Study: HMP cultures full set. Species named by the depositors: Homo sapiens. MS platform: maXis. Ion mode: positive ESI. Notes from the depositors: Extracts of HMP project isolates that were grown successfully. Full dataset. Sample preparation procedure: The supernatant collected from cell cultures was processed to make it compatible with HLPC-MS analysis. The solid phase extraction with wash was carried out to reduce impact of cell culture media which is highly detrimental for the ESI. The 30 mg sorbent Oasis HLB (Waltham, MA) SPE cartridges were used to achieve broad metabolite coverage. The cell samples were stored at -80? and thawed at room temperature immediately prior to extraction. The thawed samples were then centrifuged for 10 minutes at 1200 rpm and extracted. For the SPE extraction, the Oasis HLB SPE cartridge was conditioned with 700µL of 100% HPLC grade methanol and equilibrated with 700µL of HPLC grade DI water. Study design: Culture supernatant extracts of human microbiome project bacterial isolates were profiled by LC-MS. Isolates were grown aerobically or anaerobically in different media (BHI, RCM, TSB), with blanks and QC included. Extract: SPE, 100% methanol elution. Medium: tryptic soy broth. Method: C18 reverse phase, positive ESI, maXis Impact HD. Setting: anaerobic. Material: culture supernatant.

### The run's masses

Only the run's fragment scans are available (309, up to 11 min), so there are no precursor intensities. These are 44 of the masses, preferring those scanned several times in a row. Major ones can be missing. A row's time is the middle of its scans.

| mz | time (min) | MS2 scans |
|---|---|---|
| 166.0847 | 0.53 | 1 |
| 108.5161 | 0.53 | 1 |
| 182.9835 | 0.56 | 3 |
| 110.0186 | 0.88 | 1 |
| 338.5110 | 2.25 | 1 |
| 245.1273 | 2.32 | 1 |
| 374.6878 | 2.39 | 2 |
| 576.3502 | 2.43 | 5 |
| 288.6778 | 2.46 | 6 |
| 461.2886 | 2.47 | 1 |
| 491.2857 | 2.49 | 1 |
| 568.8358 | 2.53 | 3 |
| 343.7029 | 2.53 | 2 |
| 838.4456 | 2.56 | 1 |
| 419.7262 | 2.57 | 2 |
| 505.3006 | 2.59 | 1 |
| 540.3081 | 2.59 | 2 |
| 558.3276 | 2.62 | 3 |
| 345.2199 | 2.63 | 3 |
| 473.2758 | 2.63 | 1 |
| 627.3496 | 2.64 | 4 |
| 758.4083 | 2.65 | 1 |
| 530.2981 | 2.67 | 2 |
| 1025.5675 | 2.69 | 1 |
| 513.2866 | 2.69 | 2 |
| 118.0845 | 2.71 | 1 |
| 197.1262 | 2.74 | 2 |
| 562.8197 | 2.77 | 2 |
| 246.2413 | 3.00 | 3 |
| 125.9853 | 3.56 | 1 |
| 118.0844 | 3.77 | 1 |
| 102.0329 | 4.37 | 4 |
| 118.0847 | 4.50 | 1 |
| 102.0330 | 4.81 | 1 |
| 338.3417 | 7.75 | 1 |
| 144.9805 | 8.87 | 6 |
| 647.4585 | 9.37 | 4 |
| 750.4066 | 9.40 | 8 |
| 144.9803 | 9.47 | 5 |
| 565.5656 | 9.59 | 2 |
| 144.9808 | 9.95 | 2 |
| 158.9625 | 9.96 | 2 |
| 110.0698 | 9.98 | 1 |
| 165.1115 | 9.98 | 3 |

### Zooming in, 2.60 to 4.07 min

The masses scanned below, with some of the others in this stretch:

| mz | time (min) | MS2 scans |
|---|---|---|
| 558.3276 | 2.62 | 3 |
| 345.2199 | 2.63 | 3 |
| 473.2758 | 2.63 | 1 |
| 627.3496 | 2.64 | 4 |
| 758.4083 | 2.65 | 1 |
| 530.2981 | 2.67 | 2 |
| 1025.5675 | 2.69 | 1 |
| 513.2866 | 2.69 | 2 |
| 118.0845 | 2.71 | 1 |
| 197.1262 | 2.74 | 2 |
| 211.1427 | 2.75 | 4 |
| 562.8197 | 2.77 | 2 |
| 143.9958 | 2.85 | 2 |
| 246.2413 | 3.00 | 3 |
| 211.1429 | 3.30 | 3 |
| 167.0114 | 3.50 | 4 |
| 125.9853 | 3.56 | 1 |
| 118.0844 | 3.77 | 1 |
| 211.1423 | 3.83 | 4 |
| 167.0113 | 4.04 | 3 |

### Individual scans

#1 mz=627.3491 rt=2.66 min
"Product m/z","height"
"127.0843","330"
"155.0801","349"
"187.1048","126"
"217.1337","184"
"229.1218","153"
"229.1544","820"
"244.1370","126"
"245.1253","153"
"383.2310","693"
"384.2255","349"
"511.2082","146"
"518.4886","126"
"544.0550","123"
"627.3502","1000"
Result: [M+H]+ of C32H46N6O7; a weak lead is Isoleucine, L-prolyl-phenylalanyl-prolylglycyl-prolyl-, CCC(C)C(NC(=O)C1CCCN1C(=O)CNC(=O)C1CCCN1C(=O)C(Cc1ccccc1)NC(=O)C1CCCN1)C(=O)O or something close to it. Confidence 0.51.
Annotated peaks:
155.0801 = C7H11N2O2+
217.1337 = C13H17N2O+
229.1218 = C15H17O2+
229.1544 = C11H21N2O3+
383.2310 = C23H31N2O3+
511.2082 = C25H29N5O7+•
627.3502 = C32H47N6O7+ precursor

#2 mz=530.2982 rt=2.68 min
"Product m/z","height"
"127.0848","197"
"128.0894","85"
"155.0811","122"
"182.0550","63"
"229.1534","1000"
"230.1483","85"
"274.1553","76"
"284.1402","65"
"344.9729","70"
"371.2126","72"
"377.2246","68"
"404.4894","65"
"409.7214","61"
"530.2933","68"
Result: C27H40N5O6+; most likely C27H39N5O6 as [M+H]+. No structure assigned. A better scan would help confirm this. Confidence 0.73.
Candidates for C27H39N5O6 [M+H]+, with the chance of each:
CCC(C)C(NC(=O)C1CCCN1C(=O)C(Cc1ccccc1)NC(=O)C1CCCN1C(=O)CN)C(=O)O (15%)
CC(C)CC(NC(=O)C1CCCN1C(=O)C(Cc1ccccc1)NC(=O)C1CCCN1C(=O)CN)C(=O)O (4%)
CCC(C)C(NC(=O)C1CCCN1C(=O)CNC(=O)C1CCCN1C(=O)C(N)Cc1ccccc1)C(=O)O (3%)
other (78%)
Annotated peaks:
155.0811 = C7H11N2O2+
182.0550 = C7H8N3O3+
229.1534 = C11H21N2O3+
230.1483 = C10H20N3O3+
274.1553 = C15H20N3O2+
371.2126 = C25H27N2O+
530.2933 = C27H40N5O6+ precursor

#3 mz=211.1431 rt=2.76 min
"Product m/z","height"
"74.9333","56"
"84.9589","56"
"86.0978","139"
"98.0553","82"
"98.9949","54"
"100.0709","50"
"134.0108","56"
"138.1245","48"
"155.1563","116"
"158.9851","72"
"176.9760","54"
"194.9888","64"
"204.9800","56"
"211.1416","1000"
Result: The ion is C11H19N2O2+. A better scan would help confirm this.

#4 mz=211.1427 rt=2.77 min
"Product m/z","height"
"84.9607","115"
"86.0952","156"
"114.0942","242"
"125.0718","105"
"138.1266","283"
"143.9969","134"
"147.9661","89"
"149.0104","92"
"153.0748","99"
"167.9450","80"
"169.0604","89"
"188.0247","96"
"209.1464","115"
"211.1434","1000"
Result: The ion is C11H19N2O2+. A better scan would help confirm this.

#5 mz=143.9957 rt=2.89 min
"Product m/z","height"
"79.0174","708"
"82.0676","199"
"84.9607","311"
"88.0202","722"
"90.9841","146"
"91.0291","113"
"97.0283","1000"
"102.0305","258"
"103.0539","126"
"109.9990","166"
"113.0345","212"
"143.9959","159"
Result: Small ions: 79.0174 C5H3O+. Formula: undetermined. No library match.

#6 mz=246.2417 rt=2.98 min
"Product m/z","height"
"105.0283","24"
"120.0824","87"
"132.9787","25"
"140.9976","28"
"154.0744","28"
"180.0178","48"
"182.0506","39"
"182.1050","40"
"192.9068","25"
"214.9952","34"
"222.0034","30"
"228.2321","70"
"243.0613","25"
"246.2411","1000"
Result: Best ion formula, uncertain: C14H32NO2+. A better scan would help confirm this.

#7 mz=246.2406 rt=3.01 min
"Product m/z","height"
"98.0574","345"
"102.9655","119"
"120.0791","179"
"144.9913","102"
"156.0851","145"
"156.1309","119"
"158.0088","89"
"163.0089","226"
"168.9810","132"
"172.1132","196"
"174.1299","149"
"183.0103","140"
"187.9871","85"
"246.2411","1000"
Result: Best ion formula, uncertain: C14H32NO2+. A better scan would help confirm this.

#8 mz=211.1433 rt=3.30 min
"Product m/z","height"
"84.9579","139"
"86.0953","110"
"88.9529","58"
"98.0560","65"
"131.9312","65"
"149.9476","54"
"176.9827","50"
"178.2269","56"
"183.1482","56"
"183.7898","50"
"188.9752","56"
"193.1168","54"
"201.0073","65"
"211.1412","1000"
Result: Neutral losses: CO to 183.1482. Small ions: 86.0953 C5H12N+. Commonly read as 86.0953 (leucine or isoleucine immonium), though other structures fit. Formula: undetermined. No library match.

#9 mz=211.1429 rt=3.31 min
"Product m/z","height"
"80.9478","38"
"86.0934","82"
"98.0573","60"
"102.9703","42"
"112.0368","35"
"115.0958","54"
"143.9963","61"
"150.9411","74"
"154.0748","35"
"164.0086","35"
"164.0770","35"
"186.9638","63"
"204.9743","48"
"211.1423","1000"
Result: The ion is C11H19N2O2+. A better scan would help confirm this.

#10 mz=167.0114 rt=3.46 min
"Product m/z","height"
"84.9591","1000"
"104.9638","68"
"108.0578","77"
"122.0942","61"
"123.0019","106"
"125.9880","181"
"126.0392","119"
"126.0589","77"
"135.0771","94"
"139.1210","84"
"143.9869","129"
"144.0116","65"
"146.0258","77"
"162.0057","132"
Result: Reads as inorganic or metal-containing ion. A better scan would help confirm this. Confidence 0.73.

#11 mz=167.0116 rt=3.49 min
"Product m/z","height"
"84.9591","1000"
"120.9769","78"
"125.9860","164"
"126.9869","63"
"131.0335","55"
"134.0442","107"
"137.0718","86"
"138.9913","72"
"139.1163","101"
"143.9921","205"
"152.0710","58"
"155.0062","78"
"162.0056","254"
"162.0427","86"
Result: Reads as inorganic or metal-containing ion. Confidence 0.80.

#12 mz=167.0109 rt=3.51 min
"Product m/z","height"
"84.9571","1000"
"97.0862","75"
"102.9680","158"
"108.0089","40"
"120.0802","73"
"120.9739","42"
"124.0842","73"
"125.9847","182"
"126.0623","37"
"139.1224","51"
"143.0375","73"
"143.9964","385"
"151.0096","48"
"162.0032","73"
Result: Reads as inorganic or metal-containing ion. A better scan would help confirm this. Confidence 0.56.

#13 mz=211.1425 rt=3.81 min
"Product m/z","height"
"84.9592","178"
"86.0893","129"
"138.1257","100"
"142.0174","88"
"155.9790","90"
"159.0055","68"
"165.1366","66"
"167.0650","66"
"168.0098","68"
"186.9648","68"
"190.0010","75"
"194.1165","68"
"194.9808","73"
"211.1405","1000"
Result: Neutral losses: NH3 to 194.1165, CH2O2 to 165.1366. Formula: undetermined. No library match.

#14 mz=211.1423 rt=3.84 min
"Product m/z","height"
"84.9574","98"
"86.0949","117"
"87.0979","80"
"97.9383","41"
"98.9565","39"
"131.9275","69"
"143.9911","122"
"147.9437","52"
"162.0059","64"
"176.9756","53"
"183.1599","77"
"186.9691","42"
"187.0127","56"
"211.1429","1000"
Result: The ion is C11H19N2O2+. A better scan would help confirm this.

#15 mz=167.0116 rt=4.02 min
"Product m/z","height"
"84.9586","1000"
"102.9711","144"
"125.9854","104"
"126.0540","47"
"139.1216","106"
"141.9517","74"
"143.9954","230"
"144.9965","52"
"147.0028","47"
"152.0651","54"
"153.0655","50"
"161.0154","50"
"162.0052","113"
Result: Reads as inorganic or metal-containing ion. Confidence 0.80.

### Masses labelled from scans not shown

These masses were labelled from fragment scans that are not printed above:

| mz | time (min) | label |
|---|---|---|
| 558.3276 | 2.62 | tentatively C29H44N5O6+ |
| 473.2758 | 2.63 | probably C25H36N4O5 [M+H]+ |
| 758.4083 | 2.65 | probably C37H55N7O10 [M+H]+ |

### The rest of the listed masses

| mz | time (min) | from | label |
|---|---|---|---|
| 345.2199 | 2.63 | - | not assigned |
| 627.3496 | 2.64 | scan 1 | tentatively Isoleucine, L-prolyl-phenylalanyl-prolylglycyl-prolyl- or an isomer, C32H46N6O7 [M+H]+ |
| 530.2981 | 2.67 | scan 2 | probably C27H39N5O6 [M+H]+ |
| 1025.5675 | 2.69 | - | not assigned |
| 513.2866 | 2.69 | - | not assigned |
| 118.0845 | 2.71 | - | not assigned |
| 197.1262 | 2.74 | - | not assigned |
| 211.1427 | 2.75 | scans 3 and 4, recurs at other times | probably C11H19N2O2+ (perhaps background, or a peak's tail) |
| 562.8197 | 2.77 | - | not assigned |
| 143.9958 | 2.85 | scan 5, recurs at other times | not assigned (perhaps background, or a peak's tail) |
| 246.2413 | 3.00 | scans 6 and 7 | tentatively C14H32NO2+ |
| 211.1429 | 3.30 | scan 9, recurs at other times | probably C11H19N2O2+ (perhaps background, or a peak's tail) |
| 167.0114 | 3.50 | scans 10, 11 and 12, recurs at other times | probably an inorganic or metal-containing ion (perhaps background, or a peak's tail) |
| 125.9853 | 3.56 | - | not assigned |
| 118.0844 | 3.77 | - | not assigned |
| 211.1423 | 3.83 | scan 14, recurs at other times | probably C11H19N2O2+ (perhaps background, or a peak's tail) |
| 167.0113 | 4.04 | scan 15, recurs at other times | probably an inorganic or metal-containing ion (perhaps background, or a peak's tail) |